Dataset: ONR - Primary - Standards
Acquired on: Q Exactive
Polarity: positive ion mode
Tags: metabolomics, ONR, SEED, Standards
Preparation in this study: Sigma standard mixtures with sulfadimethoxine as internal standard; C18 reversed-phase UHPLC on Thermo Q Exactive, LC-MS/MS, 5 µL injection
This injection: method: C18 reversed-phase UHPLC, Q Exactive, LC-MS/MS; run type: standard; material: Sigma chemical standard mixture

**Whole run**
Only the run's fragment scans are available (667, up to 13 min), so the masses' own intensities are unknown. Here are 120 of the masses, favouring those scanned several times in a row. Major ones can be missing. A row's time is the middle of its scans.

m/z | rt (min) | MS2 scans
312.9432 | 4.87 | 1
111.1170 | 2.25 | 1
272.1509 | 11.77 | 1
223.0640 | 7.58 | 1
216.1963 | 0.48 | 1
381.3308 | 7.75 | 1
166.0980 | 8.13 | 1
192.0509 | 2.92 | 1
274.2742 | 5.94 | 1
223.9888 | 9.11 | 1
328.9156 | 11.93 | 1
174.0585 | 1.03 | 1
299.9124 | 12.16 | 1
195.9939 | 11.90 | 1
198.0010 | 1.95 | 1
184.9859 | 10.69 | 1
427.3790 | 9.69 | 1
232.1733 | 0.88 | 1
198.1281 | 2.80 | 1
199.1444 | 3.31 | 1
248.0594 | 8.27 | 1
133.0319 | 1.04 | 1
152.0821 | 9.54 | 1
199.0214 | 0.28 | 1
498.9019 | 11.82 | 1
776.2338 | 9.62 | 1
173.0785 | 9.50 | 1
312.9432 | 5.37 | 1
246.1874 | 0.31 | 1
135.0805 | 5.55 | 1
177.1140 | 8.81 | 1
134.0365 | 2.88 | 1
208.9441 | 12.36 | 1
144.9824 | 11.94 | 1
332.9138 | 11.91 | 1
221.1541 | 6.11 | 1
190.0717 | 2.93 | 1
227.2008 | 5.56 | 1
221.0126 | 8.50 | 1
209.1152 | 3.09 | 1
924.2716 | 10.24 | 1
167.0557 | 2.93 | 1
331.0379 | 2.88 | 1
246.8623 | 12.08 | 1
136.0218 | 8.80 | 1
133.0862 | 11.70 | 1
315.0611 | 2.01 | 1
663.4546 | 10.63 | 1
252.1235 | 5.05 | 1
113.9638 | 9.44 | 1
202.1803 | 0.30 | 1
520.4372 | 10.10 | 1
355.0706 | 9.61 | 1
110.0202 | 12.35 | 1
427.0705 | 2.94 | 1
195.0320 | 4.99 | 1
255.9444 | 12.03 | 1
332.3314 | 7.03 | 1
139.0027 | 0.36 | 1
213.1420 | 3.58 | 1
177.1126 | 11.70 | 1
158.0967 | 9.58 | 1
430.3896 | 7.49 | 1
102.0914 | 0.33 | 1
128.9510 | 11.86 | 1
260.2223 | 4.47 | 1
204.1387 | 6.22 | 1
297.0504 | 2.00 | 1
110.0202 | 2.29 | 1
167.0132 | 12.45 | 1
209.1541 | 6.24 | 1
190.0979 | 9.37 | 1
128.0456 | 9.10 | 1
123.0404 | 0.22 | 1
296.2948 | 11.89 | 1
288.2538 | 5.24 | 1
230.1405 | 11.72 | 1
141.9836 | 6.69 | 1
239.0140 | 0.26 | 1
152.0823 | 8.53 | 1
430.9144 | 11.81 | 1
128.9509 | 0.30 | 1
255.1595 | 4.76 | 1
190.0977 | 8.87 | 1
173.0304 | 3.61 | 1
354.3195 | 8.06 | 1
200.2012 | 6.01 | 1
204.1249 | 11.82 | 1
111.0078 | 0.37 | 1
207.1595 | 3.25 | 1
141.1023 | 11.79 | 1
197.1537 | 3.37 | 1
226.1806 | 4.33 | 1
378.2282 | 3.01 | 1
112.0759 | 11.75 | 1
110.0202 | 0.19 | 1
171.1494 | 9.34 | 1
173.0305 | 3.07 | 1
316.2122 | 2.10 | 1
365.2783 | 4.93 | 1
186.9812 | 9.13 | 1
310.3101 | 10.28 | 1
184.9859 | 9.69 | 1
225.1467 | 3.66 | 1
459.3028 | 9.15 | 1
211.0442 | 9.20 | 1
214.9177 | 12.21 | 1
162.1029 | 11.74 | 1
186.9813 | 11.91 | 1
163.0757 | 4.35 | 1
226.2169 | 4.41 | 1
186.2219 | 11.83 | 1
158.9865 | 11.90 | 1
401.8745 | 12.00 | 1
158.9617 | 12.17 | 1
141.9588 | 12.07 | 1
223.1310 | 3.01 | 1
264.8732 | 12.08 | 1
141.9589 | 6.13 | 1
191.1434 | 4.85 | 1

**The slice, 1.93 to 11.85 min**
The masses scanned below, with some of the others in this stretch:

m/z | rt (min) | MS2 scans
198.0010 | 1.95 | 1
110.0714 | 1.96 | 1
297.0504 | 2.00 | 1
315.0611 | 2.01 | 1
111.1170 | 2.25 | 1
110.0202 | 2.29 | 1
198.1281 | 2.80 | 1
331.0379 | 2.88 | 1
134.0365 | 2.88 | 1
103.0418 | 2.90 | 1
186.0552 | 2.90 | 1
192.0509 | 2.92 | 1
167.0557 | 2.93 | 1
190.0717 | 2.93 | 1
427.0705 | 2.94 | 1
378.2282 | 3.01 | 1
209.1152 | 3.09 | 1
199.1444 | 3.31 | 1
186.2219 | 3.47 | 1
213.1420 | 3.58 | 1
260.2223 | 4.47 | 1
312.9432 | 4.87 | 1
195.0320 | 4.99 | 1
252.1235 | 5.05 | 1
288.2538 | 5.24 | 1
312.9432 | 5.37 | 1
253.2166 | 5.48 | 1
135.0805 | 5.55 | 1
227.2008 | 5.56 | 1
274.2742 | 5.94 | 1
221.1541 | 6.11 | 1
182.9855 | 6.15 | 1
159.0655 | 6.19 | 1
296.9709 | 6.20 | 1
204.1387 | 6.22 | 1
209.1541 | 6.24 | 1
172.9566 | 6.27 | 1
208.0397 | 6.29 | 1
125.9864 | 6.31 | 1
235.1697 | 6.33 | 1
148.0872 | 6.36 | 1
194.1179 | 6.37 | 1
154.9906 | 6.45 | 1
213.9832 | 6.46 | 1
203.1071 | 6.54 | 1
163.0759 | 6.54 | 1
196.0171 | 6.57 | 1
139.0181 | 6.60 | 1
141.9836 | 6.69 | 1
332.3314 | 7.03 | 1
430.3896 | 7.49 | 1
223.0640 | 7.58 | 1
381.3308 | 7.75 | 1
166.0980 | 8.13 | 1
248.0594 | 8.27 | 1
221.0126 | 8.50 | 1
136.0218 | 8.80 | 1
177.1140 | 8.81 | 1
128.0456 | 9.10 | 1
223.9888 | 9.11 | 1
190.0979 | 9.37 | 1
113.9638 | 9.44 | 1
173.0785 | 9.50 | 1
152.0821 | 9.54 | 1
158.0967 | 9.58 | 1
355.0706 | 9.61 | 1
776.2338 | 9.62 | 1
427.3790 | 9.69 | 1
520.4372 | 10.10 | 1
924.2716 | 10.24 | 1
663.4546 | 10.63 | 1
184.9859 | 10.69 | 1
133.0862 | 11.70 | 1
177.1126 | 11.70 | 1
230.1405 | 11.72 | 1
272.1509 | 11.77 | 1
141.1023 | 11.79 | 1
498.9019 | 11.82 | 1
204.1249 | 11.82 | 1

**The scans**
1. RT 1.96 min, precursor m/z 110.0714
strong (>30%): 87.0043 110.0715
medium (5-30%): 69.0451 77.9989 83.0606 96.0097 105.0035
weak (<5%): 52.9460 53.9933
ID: Likely formula C5H7N3 ([M+H]+, ion C5H8N3+).

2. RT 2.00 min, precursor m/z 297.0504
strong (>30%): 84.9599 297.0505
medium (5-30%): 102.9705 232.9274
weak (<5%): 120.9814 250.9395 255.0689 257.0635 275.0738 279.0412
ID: Likely inorganic or metal-containing ion.

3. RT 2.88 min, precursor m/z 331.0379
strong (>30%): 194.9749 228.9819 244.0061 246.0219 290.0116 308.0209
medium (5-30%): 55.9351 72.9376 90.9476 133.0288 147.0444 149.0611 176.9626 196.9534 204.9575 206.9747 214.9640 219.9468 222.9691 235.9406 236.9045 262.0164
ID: Likely iron adduct ion: FeC14H15N2O4+.

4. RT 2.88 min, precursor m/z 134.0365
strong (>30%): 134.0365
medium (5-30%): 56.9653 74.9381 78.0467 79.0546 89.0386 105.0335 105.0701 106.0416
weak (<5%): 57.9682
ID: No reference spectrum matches. No formula scored well. Precursor loses CO to 106.0416.

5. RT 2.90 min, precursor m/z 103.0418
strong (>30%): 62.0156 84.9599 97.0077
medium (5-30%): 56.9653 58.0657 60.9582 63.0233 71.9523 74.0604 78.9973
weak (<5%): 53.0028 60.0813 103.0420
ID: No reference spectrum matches. No formula scored well.

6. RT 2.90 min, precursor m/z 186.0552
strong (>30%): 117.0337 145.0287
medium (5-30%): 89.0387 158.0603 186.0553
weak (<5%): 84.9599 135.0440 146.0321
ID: The ion is C11H8NO2+.
Annotated peaks: 186.0553 = C11H8NO2+ precursor; 158.0603 = C10H8NO+ (CO lost); 145.0287 = C9H5O2+ (C2H3N lost); 117.0337 = C8H5O+ (C3H3NO lost); 89.0387 = C7H5+ (C4H3NO2 lost)

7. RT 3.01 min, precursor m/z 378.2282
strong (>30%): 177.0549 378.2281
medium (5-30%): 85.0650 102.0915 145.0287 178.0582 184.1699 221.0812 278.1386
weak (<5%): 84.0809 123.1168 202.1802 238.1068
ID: The ion is C21H32NO5+. Class: Cinnamic acids and derivatives.
Annotated peaks: 378.2281 = C21H32NO5+ precursor; 278.1386 = C15H20NO4+; 221.0812 = C12H13O4+; 184.1699 = C11H22NO+; 177.0549 = C10H9O3+; 145.0287 = C9H5O2+; 102.0915 = C5H12NO+; 85.0650 = C5H9O+

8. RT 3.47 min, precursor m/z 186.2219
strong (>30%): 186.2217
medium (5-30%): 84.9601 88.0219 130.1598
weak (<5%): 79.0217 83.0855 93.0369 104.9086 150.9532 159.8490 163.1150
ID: The ion is C12H28N+.

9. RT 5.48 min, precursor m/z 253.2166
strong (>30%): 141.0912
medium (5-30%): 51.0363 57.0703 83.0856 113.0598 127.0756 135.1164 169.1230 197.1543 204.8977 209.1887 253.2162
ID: The ion is C16H29O2+.
Annotated peaks: 253.2162 = C16H29O2+ precursor; 197.1543 = C12H21O2+ (C4H8 lost); 169.1230 = C10H17O2+ (C6H12 lost); 141.0912 = C8H13O2+; 135.1164 = C10H15+; 127.0756 = C7H11O2+; 113.0598 = C6H9O2+; 83.0856 = C6H11+; 57.0703 = C4H9+

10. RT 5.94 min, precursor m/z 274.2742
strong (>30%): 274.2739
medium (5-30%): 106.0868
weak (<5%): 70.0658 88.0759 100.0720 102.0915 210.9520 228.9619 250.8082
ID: The ion is C16H36NO2+.
Annotated peaks: 274.2739 = C16H36NO2+ precursor; 106.0868 = C4H12NO2+; 102.0915 = C5H12NO+; 88.0759 = C4H10NO+; 70.0658 = C4H8N+

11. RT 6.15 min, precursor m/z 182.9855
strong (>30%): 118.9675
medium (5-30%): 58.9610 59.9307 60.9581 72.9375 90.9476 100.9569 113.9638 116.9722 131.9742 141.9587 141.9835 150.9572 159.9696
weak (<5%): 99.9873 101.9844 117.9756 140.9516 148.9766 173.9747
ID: Likely inorganic or metal-containing ion.

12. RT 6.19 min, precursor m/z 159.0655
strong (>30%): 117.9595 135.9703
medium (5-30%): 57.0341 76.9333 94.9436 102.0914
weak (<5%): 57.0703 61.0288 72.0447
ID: Likely inorganic or metal-containing ion. A better scan would help confirm this.

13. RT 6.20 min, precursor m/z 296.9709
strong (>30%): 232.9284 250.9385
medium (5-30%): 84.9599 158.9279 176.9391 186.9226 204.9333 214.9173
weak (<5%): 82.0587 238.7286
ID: Likely inorganic or metal-containing ion.

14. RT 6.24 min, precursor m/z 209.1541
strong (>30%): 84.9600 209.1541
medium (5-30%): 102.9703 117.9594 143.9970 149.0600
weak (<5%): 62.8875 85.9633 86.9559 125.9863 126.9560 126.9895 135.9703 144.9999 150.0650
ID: Likely inorganic or metal-containing ion. A better scan would help confirm this.

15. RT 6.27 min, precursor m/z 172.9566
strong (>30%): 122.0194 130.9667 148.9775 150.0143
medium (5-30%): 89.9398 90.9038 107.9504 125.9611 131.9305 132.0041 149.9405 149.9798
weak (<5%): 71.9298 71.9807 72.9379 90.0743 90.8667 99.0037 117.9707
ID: Likely inorganic or metal-containing ion.

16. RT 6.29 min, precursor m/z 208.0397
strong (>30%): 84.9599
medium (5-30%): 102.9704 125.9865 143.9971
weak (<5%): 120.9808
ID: Likely calcium adduct ion: CaC7H10N3O2+.

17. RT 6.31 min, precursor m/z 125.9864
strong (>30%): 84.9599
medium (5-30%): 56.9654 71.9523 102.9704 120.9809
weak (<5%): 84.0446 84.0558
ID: Likely calcium adduct ion: CaC3H4NO2+.

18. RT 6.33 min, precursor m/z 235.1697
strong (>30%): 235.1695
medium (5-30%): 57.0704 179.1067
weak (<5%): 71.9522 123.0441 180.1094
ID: [M+H]+ of C15H22O2, probably 3,5-Ditert-butyl-4-hydroxybenzaldehyde, CC(C)(C)c1cc(C=O)cc(C(C)(C)C)c1O.
Annotated peaks: 235.1695 = C15H23O2+ precursor; 179.1067 = C11H15O2+ (piece *c1cc(C=O)cc(C(C)(C)C)c1O); 123.0441 = C7H7O2+; 57.0704 = C4H9+ (piece *C(C)(C)C)
Candidates for C15H22O2 [M+H]+, with the chance of each: 3,5-Ditert-butyl-4-hydroxybenzaldehyde, CC(C)(C)c1cc(C=O)cc(C(C)(C)C)c1O, p=88%; 3,5-Di-tert-butylsalicylaldehyde, CC(C)(C)c1cc(C=O)c(O)c(C(C)(C)C)c1, p=6%; other, p=6%

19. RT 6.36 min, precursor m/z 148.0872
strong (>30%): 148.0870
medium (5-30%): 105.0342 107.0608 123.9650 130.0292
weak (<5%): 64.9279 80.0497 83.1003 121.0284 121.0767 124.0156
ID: Tentative composition C8H10N3+. A better scan would help confirm this.

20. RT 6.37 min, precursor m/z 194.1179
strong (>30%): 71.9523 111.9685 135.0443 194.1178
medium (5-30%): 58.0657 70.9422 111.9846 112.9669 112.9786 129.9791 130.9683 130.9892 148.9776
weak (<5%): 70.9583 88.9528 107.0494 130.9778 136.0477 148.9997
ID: Likely formula C11H16NO2 ([M]+, ion C11H16NO2+).

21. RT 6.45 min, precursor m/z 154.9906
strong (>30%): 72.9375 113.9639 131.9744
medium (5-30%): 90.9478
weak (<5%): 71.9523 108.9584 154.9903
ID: Likely inorganic or metal-containing ion.

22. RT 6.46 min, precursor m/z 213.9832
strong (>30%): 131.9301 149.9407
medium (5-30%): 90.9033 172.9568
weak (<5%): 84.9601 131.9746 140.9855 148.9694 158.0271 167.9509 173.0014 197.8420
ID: Likely inorganic or metal-containing ion.

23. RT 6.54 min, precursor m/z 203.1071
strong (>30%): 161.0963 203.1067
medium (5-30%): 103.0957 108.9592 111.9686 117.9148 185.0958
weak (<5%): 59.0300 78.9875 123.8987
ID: Likely formula C13H14O2 ([M+H]+, ion C13H15O2+). A better scan would help confirm this.
Annotated peaks: 203.1067 = C13H15O2+ precursor; 185.0958 = C13H13O+ (H2O lost); 161.0963 = C11H13O+ (C2H2O lost)
Candidates for C13H14O2 [M+H]+, with the chance of each: CC1=CC2CC3C=C(C)C(=O)C3C2C1=O, p=12%; CC(C)=CC12C=CC1C(=O)C=CC(=O)C2, p=6%; 4,4-dimethyl-7,8-dimethylidene-3H-chromen-2-one, C=c1ccc2c(c1=C)OC(=O)CC2(C)C, p=5%; 3-[(3-methylphenyl)methylidene]pentane-2,4-dione, CC(=O)C(=Cc1cccc(C)c1)C(C)=O, p=4%; other, p=73%

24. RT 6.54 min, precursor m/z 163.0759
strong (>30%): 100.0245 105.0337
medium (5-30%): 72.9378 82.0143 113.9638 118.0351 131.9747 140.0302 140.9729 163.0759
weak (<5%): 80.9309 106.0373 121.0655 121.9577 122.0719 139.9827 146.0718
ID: The ion is C10H11O2+.

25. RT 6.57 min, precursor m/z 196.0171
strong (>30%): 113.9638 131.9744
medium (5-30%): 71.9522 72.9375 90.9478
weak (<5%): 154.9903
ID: Likely inorganic or metal-containing ion.

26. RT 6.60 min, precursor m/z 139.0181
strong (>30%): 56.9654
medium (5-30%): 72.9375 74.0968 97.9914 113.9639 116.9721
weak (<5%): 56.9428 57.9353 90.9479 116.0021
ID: Likely inorganic or metal-containing ion.

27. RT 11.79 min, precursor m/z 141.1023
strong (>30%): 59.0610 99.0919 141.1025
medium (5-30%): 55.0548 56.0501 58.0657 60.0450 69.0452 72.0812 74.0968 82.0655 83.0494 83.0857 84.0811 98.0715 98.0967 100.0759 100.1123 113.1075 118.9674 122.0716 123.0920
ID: The ion is C7H13N2O+.
Annotated peaks: 141.1025 = C7H13N2O+ precursor; 123.0920 = C7H11N2+ (H2O lost); 113.1075 = C6H13N2+ (CO lost); 100.0759 = C5H10NO+ (C2H3N lost); 99.0919 = C5H11N2+ (C2H2O lost); 98.0967 = C6H12N+ (HNCO lost); 84.0811 = C5H10N+ (C2H3NO lost); 83.0857 = C6H11+ (CH2N2O lost); 83.0494 = C5H7O+ (C2H6N2 lost); 82.0655 = C5H8N+ (C2H5NO lost); 74.0968 = C4H12N+ (C3HNO lost); 72.0812 = C4H10N+ (C3H3NO lost); 69.0452 = C3H5N2+ (C4H8O lost); 60.0450 = C2H6NO+ (C5H7N lost); 59.0610 = C2H7N2+ (C5H6O lost); 58.0657 = C3H8N+ (C4H5NO lost); 56.0501 = C3H6N+ (C4H7NO lost); 55.0548 = C4H7+ (C3H6N2O lost)

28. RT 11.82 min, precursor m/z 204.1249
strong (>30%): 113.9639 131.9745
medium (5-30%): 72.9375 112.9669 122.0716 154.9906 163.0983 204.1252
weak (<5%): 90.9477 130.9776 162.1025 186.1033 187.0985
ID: The ion is C10H14N5+. This ion alone may not settle the call. Much of the strong signal is not assigned to this ion.

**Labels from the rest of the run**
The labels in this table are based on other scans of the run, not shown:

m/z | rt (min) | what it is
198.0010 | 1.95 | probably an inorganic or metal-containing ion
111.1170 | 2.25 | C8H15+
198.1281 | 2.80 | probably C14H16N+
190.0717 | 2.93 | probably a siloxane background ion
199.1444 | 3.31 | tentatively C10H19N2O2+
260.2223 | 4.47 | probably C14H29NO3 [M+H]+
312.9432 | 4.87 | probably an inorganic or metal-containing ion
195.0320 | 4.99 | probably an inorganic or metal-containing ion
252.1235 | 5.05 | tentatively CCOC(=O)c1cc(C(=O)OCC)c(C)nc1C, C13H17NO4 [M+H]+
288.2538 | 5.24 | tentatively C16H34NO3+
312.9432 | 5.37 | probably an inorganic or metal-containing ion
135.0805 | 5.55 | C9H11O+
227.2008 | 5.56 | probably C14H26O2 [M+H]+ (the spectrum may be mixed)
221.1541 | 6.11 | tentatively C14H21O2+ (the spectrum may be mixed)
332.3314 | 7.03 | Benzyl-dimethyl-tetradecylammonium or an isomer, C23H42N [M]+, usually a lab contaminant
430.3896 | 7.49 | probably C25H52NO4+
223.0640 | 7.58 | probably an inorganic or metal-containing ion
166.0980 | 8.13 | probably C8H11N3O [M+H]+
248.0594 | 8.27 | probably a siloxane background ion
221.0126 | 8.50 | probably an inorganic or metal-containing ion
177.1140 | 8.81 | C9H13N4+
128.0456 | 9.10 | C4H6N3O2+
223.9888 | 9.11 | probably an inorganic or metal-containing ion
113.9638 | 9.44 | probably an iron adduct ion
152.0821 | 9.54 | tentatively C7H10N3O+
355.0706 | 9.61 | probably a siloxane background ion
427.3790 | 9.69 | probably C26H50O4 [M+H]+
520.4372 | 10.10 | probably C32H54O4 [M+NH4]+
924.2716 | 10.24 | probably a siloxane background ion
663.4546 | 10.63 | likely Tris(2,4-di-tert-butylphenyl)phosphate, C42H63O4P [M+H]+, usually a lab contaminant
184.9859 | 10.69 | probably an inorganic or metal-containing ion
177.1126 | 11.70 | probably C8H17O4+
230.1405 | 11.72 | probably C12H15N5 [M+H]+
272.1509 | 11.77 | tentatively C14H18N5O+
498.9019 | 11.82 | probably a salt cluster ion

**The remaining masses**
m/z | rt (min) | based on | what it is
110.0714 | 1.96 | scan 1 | probably C5H7N3 [M+H]+
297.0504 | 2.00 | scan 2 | probably an inorganic or metal-containing ion
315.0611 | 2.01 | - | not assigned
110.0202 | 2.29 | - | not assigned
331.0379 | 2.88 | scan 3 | probably an iron adduct ion
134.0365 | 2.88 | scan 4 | not assigned
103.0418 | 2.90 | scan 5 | not assigned
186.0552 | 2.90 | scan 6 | C11H8NO2+
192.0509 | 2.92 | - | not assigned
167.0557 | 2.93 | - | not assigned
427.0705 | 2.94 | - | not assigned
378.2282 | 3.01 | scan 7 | C21H32NO5+
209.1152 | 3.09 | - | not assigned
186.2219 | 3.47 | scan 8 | probably C12H28N+
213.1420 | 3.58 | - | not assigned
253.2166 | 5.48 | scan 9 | C16H29O2+
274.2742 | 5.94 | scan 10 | C16H36NO2+
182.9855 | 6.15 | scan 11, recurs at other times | probably an inorganic or metal-containing ion (perhaps background, or a peak's tail)
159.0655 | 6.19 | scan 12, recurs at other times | probably an inorganic or metal-containing ion (perhaps background, or a peak's tail)
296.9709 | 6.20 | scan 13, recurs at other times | probably an inorganic or metal-containing ion (perhaps background, or a peak's tail)
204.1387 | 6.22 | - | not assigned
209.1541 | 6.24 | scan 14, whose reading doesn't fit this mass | not assigned
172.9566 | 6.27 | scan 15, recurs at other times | probably an inorganic or metal-containing ion (perhaps background, or a peak's tail)
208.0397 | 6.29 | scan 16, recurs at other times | probably a calcium adduct ion (perhaps background, or a peak's tail)
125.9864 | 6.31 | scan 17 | probably a calcium adduct ion
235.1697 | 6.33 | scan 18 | likely 3,5-Ditert-butyl-4-hydroxybenzaldehyde, C15H22O2 [M+H]+, usually a lab contaminant
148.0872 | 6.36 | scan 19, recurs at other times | tentatively C8H10N3+ (perhaps background, or a peak's tail)
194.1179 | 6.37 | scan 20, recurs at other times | probably C11H16NO2 [M]+ (perhaps background, or a peak's tail)
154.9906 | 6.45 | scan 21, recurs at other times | probably an inorganic or metal-containing ion (perhaps background, or a peak's tail)
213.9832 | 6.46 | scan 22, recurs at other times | probably an inorganic or metal-containing ion (perhaps background, or a peak's tail)
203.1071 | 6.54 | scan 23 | probably C13H14O2 [M+H]+
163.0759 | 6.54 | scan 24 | probably C10H11O2+
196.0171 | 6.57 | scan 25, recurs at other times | probably an inorganic or metal-containing ion (perhaps background, or a peak's tail)
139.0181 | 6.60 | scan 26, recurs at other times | probably an inorganic or metal-containing ion (perhaps background, or a peak's tail)
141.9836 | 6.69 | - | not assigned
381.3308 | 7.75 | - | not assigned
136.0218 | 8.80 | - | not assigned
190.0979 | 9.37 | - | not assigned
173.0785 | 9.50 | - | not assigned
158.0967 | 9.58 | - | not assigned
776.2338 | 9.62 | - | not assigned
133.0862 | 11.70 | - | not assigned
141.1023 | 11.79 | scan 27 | C7H13N2O+
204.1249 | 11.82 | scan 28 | probably C10H14N5+ (the spectrum may be mixed)